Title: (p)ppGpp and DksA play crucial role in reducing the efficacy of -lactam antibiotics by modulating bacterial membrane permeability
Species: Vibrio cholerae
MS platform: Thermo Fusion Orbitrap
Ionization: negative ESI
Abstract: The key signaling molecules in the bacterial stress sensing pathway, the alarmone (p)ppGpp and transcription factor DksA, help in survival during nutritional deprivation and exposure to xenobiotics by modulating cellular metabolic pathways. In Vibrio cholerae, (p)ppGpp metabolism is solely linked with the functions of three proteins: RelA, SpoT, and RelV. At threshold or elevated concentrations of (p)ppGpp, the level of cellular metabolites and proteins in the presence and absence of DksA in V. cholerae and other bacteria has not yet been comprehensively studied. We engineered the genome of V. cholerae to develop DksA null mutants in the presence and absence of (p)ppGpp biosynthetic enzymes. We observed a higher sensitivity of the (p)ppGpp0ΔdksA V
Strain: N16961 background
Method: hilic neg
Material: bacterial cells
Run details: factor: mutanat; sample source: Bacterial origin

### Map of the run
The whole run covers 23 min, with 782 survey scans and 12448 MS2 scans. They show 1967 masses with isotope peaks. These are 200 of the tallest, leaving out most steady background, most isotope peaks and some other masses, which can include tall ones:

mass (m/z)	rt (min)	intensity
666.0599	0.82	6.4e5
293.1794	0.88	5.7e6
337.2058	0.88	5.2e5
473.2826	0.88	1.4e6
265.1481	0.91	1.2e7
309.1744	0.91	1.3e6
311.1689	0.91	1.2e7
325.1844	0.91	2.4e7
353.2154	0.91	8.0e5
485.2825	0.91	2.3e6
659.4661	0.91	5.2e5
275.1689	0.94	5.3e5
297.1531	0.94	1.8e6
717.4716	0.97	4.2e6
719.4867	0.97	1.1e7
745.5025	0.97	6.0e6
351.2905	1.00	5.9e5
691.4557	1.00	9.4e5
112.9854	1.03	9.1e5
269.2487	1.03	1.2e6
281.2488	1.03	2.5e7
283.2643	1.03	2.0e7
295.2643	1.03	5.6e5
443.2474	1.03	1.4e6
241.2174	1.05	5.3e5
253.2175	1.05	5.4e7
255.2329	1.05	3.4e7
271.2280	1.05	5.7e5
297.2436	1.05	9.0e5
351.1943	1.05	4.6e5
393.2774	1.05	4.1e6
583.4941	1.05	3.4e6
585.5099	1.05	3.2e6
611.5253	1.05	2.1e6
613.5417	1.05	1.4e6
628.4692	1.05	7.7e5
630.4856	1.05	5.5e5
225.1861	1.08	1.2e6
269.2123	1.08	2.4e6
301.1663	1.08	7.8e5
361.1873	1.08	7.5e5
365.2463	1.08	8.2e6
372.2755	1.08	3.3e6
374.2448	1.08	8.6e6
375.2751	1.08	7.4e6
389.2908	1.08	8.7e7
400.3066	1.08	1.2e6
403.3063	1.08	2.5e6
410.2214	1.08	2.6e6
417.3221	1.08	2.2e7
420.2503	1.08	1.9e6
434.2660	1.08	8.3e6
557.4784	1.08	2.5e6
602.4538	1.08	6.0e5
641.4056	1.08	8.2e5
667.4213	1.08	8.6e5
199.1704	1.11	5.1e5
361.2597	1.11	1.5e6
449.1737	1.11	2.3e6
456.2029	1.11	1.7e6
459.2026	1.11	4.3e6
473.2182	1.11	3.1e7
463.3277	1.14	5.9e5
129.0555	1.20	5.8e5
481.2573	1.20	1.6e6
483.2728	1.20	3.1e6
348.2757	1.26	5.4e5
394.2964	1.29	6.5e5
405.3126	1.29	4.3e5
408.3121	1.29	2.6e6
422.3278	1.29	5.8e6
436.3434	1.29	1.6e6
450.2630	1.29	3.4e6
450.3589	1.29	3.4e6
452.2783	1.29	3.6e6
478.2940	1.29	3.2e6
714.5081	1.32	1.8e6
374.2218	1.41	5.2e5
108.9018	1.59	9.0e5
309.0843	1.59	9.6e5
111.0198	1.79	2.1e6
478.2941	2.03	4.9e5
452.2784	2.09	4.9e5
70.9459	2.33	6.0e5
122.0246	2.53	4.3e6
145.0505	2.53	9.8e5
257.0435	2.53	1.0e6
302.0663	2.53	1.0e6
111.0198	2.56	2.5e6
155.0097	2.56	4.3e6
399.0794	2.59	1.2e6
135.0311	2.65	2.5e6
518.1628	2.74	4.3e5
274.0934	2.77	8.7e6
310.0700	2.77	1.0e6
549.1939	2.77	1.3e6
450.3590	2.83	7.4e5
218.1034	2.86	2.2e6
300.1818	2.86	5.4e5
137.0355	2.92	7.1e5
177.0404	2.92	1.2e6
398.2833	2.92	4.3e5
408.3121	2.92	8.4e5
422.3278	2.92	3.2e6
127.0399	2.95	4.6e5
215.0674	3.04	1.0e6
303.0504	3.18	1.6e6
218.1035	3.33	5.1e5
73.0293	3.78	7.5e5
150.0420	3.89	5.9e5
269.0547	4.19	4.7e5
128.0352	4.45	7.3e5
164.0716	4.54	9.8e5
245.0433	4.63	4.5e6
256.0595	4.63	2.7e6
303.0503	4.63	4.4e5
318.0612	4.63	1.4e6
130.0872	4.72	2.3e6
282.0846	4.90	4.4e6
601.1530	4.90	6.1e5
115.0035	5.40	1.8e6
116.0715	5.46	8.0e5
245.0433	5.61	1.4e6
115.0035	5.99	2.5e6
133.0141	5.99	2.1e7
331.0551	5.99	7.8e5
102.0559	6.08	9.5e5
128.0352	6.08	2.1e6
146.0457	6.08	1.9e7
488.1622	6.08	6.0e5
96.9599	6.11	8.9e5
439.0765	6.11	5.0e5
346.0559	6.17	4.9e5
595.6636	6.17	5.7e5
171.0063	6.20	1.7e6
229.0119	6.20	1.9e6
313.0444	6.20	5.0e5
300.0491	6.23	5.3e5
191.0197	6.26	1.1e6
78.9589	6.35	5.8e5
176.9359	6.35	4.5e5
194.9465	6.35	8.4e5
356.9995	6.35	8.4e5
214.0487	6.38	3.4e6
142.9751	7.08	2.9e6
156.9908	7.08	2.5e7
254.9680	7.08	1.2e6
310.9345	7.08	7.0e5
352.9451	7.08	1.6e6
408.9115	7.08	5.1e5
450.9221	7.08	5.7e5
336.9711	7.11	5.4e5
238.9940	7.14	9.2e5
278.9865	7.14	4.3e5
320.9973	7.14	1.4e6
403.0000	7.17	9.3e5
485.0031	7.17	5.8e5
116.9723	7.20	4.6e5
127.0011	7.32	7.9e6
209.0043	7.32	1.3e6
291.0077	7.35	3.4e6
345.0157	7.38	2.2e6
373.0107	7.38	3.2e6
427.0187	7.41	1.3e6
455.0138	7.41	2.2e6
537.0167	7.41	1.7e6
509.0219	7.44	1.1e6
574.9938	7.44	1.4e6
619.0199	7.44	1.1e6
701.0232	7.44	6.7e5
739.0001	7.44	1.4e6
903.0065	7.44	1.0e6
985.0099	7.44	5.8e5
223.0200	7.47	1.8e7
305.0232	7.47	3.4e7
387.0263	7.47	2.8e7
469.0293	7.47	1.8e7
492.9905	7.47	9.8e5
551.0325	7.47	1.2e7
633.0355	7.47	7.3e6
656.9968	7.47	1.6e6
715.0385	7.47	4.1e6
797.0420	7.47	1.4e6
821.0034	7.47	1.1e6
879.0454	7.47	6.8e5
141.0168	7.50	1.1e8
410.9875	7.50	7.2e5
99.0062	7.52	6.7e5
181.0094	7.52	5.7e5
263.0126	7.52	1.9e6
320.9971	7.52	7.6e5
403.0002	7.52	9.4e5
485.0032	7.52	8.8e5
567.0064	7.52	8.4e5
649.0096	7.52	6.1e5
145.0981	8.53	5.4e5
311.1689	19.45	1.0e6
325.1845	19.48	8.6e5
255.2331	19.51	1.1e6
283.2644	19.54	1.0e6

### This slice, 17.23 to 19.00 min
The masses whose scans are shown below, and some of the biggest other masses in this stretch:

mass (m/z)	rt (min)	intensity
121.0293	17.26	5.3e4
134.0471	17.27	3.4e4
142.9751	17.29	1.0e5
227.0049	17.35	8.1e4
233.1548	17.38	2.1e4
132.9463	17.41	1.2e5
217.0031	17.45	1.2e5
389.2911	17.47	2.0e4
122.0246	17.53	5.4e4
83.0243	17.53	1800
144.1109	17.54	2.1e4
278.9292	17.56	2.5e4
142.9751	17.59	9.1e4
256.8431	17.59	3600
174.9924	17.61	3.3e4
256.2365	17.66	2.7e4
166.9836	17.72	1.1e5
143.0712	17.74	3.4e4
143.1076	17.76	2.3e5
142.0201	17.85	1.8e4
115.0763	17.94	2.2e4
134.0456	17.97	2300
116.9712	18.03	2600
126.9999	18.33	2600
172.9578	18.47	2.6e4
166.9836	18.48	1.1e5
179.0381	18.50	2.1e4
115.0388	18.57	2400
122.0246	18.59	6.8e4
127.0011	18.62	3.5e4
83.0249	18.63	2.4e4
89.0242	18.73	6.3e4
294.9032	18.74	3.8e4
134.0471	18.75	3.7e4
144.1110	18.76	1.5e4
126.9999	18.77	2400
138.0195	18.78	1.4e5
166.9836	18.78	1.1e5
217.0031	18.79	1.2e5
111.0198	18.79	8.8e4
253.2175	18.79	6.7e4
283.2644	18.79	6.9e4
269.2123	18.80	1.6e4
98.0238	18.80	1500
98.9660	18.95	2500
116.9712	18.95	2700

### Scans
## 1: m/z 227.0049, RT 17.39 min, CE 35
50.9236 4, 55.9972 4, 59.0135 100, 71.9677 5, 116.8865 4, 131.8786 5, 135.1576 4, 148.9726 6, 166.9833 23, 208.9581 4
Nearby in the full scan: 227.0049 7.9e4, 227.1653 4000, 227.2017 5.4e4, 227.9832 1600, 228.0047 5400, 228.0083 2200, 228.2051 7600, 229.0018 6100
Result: Mass differences fit C2H4O2 to 166.9833. Tentative formulas, best first: C6H11O5S2- 0.39.

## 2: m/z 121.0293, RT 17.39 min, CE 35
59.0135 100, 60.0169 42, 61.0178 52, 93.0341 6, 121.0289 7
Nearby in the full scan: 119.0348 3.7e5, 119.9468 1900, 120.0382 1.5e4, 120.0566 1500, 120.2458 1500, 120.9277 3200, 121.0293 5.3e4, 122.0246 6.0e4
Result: Ion C7H5O2-, likely [M-H]- of C7H6O2; structure open.

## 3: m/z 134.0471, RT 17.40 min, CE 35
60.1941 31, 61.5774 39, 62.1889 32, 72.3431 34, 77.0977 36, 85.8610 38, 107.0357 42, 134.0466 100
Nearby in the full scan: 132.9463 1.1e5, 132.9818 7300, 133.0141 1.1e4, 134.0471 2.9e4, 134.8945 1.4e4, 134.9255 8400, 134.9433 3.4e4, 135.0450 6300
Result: Composition C5H4N5-; not identified further. A better scan would help confirm this. Some main peaks are unassigned, so the spectrum may be mixed.

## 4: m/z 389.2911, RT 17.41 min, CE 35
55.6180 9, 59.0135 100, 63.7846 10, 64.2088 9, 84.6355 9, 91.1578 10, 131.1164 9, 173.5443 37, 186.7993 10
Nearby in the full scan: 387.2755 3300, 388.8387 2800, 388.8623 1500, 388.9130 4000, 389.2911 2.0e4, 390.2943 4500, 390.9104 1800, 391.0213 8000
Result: Composition C21H41O6-; not identified further. Confidence 0.97.
Assigned peaks: 59.0135: C2H3O2-

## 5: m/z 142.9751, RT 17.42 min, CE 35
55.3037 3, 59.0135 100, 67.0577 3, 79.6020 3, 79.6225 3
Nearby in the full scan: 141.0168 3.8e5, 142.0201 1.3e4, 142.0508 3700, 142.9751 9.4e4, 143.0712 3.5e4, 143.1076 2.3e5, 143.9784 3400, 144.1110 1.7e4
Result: Ion formula probably C2H4ClO5-. Another ion of the same compound would help confirm this. Confidence 0.79. The spectrum may be mixed.

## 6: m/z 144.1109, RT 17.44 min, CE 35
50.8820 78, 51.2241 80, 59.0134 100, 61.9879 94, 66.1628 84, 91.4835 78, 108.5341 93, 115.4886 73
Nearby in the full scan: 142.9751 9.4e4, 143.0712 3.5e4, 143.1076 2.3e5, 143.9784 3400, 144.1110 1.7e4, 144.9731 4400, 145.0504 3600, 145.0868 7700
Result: Ion formula probably C8H15O2-. What was isolated is the M+1 isotope of that ion.

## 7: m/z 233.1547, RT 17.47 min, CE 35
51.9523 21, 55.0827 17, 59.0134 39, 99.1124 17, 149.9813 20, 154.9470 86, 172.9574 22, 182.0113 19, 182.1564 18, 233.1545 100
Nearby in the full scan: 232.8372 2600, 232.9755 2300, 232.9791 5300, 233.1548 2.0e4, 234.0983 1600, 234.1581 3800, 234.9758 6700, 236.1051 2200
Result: Ion formula probably C15H21O2-. A better scan would help confirm this. Some main peaks are unassigned, so the spectrum may be mixed.

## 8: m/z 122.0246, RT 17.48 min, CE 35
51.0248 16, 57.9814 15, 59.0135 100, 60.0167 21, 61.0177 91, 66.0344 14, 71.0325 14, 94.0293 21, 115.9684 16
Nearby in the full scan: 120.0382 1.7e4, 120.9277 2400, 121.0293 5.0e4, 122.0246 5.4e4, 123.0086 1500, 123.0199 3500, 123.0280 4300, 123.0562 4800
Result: Ion C6H4NO2-, likely [M-H]- of C6H5NO2; structure open.

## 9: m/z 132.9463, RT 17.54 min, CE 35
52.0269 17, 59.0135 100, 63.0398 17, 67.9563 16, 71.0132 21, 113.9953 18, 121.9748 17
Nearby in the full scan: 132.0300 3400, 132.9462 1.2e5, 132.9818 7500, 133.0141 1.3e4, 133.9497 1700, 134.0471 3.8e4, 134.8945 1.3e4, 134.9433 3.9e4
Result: No confident match or formula.

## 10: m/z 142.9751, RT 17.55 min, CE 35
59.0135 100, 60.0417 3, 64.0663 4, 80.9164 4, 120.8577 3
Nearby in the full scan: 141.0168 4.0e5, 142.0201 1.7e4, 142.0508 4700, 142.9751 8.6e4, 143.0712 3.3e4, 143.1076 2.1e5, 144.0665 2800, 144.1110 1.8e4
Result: Ion formula probably C2H4ClO5-. Another ion of the same compound would help confirm this. Confidence 0.78. The spectrum may be mixed.

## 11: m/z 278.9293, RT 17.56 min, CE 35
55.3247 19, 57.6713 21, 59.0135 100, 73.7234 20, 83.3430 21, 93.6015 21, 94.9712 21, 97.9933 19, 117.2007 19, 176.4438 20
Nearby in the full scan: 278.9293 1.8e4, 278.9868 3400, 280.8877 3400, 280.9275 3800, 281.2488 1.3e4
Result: Reads as salt cluster ion (C4H6O8ClNaK-). A better scan would help confirm this. Confidence 0.94.

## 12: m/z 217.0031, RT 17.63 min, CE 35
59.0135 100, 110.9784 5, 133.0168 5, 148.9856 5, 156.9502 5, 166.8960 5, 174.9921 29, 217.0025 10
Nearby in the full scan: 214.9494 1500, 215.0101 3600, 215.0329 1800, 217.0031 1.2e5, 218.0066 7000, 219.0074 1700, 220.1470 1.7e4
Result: Mass differences fit C2H2O to 174.9921. Tentative formulas, best first: C4H11O6P2- 0.18; C5H5N4O4S- 0.08.

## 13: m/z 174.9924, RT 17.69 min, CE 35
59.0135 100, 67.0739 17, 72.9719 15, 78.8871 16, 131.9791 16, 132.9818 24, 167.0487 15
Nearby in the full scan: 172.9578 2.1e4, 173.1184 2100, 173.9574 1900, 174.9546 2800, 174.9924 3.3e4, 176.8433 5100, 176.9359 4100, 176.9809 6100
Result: Mass differences fit C2H2O to 132.9818.

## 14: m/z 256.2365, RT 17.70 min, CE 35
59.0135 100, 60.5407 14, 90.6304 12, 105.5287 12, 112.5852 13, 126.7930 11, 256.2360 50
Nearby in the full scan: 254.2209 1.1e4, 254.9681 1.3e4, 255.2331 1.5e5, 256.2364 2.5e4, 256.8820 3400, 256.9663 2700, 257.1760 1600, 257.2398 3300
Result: Ion C16H31O2-, likely [M-H]- of C16H32O2; structure open. Confidence 0.88. Class: Fatty Acyls. What was isolated is the M+1 isotope of that ion.

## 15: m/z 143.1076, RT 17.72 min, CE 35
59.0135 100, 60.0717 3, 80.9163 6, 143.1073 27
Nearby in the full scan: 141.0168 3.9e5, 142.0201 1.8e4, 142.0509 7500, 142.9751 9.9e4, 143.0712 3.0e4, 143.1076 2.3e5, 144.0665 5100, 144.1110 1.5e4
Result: Ion C8H15O2-, likely [M-H]- of C8H16O2; structure open. Confidence 0.76.
Assigned peaks: 59.0135: C2H3O2- (C6H12 lost); 143.1073: precursor
Chance of each structure for C8H16O2 [M-H]-: Hexyl acetate, CCCCCCOC(C)=O 0.25; other 0.75

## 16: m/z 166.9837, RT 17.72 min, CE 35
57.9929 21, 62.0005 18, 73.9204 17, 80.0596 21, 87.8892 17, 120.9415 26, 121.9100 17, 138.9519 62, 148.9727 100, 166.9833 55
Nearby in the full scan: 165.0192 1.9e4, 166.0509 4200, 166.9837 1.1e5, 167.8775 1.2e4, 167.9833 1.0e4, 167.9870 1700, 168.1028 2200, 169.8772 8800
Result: Mass differences fit H2O to 148.9727, C2H4 to 138.9519, C2H6O to 120.9415.

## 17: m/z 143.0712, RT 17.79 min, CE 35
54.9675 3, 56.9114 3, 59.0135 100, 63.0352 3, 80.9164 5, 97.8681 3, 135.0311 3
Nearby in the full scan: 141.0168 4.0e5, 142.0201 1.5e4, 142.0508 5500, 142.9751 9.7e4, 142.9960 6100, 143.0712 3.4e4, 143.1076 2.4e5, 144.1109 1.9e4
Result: Ion C7H11O3-, likely [M-H]- of C7H12O3; structure open. Confidence 0.83. The spectrum may be mixed.
Assigned peaks: 59.0135: C2H3O2- (C5H8O lost)

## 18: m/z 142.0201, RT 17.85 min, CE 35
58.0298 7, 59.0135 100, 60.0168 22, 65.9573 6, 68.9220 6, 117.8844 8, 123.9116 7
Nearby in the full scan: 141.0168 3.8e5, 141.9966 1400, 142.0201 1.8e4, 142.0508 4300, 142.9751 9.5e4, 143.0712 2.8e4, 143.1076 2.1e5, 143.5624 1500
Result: Unassigned.

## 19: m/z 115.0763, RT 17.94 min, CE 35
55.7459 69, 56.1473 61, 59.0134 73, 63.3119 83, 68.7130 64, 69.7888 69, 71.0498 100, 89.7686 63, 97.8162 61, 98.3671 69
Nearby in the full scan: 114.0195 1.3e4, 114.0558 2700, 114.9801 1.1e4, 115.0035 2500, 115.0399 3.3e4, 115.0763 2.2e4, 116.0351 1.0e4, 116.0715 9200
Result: Composition C6H11O2-; not identified further. Some main peaks are unassigned, so the spectrum may be mixed. The spectrum may be mixed.

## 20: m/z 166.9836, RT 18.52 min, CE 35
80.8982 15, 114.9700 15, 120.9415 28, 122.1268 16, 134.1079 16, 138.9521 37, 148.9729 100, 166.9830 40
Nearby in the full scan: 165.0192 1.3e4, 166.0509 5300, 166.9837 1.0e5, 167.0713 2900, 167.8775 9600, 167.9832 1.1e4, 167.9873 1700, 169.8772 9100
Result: Reads as inorganic or metal-containing ion. A better scan would help confirm this. Confidence 0.78.

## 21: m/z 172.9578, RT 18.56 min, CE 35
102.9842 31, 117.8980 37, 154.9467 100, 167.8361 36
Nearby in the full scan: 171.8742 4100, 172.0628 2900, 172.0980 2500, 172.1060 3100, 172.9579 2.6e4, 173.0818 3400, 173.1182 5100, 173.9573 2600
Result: Reads as inorganic or metal-containing ion. Confidence 0.65.

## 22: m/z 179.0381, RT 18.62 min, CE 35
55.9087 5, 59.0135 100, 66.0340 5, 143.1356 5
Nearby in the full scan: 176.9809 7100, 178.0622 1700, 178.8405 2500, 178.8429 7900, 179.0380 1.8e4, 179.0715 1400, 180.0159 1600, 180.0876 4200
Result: Ion formula probably C6H11O4S-. Confidence 0.54.
Assigned peaks: 59.0135: C2H3O2-

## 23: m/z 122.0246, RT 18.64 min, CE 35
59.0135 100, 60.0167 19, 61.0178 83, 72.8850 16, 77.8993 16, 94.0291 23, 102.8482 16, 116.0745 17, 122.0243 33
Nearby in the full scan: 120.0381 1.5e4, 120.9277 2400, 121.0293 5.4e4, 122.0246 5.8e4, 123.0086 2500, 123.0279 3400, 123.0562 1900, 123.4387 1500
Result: Ion C6H4NO2-, likely [M-H]- of C6H5NO2; structure open.

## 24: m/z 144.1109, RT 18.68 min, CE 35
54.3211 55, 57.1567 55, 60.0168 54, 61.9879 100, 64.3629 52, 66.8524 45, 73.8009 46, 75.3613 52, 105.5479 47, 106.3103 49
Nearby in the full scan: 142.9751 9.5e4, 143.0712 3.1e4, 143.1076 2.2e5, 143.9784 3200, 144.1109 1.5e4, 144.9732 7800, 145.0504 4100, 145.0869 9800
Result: Ion formula probably C8H15O2-. What was isolated is the M+1 isotope of that ion.

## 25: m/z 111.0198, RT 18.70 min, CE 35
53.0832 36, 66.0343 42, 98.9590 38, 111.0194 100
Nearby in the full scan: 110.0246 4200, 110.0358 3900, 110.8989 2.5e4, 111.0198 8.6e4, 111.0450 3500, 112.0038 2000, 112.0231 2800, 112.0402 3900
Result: Ion formula probably C4H3N2O2-. A better scan would help confirm this. Some main peaks are unassigned, so the spectrum may be mixed.

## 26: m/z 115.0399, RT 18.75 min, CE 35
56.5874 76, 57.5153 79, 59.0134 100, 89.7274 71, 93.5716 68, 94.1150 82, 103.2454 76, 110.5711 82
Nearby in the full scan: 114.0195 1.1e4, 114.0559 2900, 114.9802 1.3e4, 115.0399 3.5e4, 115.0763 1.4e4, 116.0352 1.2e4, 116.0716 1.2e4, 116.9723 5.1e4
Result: Composition C5H7O3-; not identified further. A better scan would help confirm this. Some main peaks are unassigned, so the spectrum may be mixed.

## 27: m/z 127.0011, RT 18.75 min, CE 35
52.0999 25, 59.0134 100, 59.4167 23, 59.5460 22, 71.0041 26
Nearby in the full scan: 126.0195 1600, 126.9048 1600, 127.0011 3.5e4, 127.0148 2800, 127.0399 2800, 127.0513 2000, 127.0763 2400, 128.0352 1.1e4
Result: Ion formula probably C3H4NaO4-. Another ion of the same compound would help confirm this. Confidence 0.82.
Assigned peaks: 59.0134: C2H3O2- (CHNaO2 lost)

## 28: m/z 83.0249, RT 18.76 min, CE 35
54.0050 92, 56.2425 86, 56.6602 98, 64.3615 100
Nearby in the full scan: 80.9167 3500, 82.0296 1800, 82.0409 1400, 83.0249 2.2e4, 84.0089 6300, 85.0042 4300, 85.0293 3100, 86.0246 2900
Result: Ion formula probably C3H3N2O-. A better scan would help confirm this. Some main peaks are unassigned, so the spectrum may be mixed.

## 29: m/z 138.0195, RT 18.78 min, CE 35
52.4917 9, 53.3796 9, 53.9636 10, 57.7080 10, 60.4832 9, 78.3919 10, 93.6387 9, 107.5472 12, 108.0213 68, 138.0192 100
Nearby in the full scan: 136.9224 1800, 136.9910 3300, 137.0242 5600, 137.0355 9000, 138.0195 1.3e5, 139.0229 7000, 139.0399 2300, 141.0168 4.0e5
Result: Composition C6H4NO3-; not identified further. A better scan would help confirm this.

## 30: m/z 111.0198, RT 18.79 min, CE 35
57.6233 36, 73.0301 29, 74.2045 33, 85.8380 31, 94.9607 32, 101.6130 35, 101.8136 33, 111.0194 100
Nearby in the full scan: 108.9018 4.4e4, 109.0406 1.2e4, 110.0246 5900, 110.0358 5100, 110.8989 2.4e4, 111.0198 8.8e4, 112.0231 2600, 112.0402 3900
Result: Ion formula probably C4H3N2O2-. A better scan would help confirm this. Some main peaks are unassigned, so the spectrum may be mixed.

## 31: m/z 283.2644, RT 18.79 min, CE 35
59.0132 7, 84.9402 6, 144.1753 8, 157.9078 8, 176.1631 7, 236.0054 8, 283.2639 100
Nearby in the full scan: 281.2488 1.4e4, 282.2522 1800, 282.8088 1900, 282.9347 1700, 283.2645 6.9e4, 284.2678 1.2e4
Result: Ion formula probably C18H35O2-.

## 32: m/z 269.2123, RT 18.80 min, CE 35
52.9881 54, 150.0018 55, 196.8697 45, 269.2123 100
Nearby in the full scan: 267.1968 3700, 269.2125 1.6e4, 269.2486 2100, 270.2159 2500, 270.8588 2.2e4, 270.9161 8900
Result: Ion formula probably C16H29O3-. Some main peaks are unassigned, so the spectrum may be mixed.

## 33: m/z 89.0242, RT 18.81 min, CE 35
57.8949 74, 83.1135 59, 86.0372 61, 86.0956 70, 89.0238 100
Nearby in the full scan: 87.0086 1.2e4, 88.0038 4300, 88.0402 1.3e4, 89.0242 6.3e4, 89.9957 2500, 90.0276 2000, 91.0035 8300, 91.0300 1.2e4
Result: Composition C3H5O3-; not identified further. May be an in-source fragment. Some main peaks are unassigned, so the spectrum may be mixed.

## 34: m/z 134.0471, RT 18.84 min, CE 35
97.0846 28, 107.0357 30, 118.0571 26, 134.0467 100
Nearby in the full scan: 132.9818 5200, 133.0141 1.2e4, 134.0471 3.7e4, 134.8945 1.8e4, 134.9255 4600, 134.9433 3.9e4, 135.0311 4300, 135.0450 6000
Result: Ion formula probably C5H4N5-.

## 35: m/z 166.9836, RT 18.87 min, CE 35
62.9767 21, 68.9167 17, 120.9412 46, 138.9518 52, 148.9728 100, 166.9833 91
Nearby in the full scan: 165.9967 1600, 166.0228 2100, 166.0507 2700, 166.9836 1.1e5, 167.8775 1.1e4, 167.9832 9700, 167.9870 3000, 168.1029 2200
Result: Reads as inorganic or metal-containing ion. Confidence 0.65.

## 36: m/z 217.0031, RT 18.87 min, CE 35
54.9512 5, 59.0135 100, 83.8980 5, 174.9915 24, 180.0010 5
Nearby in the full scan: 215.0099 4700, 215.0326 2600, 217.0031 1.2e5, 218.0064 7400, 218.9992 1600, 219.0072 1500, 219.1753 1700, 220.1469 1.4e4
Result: Mass differences fit C2H2O to 174.9915.

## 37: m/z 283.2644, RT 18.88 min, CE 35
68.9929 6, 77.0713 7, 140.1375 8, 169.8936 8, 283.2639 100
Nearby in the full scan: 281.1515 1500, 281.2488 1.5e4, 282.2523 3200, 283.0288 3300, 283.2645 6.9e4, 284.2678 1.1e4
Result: Ion formula probably C18H35O2-.

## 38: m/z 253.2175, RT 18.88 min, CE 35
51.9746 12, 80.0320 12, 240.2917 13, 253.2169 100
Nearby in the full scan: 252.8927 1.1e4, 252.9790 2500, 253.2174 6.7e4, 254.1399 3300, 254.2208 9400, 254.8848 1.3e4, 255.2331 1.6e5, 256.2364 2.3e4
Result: Ion formula probably C16H29O2-.

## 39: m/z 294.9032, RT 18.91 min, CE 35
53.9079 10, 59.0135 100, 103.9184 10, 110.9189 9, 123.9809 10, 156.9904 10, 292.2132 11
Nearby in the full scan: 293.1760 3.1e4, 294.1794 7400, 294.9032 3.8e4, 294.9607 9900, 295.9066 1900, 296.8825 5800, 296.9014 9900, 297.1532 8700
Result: Reads as salt cluster ion (C4H6O8ClK2-). A better scan would help confirm this. Confidence 0.95.

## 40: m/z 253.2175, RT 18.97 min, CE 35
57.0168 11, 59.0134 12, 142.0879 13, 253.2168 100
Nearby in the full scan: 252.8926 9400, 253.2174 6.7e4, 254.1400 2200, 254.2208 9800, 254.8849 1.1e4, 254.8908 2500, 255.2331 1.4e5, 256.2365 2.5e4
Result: Ion formula probably C16H29O2-. A better scan would help confirm this.

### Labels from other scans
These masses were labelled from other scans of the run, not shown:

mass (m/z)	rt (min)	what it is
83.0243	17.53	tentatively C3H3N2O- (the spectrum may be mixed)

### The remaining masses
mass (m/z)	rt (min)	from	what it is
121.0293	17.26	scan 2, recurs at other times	probably C7H6O2 [M-H]- (perhaps background, or a peak's tail)
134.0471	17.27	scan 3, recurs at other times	probably C5H4N5- (the spectrum may be mixed) (perhaps background, or a peak's tail)
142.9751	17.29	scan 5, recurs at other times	tentatively C2H4ClO5- (the spectrum may be mixed) (perhaps background, or a peak's tail)
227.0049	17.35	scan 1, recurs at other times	unassigned (perhaps background, or a peak's tail)
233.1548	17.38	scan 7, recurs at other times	tentatively C15H21O2- (the spectrum may be mixed) (perhaps background, or a peak's tail)
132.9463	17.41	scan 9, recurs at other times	unassigned (perhaps background, or a peak's tail)
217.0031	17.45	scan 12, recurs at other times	unassigned (perhaps background, or a peak's tail)
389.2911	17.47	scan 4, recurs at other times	C21H41O6- (perhaps background, or a peak's tail)
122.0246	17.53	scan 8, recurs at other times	probably C6H5NO2 [M-H]- (perhaps background, or a peak's tail)
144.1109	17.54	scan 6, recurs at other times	perhaps an isotope peak of C8H15O2- (perhaps background, or a peak's tail)
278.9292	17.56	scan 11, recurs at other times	probably a salt cluster ion (perhaps background, or a peak's tail)
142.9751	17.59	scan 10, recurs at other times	tentatively C2H4ClO5- (the spectrum may be mixed) (perhaps background, or a peak's tail)
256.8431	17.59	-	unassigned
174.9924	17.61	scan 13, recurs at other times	unassigned (perhaps background, or a peak's tail)
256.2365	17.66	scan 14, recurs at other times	perhaps an isotope peak of C16H31O2- (perhaps background, or a peak's tail)
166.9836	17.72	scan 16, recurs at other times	unassigned (perhaps background, or a peak's tail)
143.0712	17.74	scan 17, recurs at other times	probably C7H12O3 [M-H]- (the spectrum may be mixed) (perhaps background, or a peak's tail)
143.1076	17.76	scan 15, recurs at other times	probably C8H16O2 [M-H]- (perhaps background, or a peak's tail)
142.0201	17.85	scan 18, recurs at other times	unassigned (perhaps background, or a peak's tail)
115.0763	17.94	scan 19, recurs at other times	probably C6H11O2- (the spectrum may be mixed) (perhaps background, or a peak's tail)
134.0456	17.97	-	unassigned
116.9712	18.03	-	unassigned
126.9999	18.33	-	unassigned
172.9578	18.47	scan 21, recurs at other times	probably an inorganic or metal-containing ion (perhaps background, or a peak's tail)
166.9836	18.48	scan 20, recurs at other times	probably an inorganic or metal-containing ion (perhaps background, or a peak's tail)
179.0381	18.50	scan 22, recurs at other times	tentatively C6H11O4S- (perhaps background, or a peak's tail)
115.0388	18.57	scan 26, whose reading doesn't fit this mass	unassigned
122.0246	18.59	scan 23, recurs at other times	probably C6H5NO2 [M-H]- (perhaps background, or a peak's tail)
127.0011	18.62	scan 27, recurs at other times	tentatively C3H4NaO4- (perhaps background, or a peak's tail)
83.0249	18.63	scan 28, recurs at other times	tentatively C3H3N2O- (the spectrum may be mixed) (perhaps background, or a peak's tail)
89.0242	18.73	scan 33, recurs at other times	probably C3H5O3- (the spectrum may be mixed) (perhaps background, or a peak's tail)
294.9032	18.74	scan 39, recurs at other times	probably a salt cluster ion (perhaps background, or a peak's tail)
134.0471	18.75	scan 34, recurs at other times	tentatively C5H4N5- (perhaps background, or a peak's tail)
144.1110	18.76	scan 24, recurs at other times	perhaps an isotope peak of C8H15O2- (perhaps background, or a peak's tail)
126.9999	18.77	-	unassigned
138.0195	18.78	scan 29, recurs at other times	probably C6H4NO3- (perhaps background, or a peak's tail)
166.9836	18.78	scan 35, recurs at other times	probably an inorganic or metal-containing ion (perhaps background, or a peak's tail)
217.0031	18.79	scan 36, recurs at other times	unassigned (perhaps background, or a peak's tail)
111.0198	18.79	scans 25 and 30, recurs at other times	tentatively C4H3N2O2- (the spectrum may be mixed) (perhaps background, or a peak's tail)
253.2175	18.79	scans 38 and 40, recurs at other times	tentatively C16H29O2- (perhaps background, or a peak's tail)
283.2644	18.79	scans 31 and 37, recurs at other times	tentatively C18H35O2- (perhaps background, or a peak's tail)
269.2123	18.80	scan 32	tentatively C16H29O3- (the spectrum may be mixed)
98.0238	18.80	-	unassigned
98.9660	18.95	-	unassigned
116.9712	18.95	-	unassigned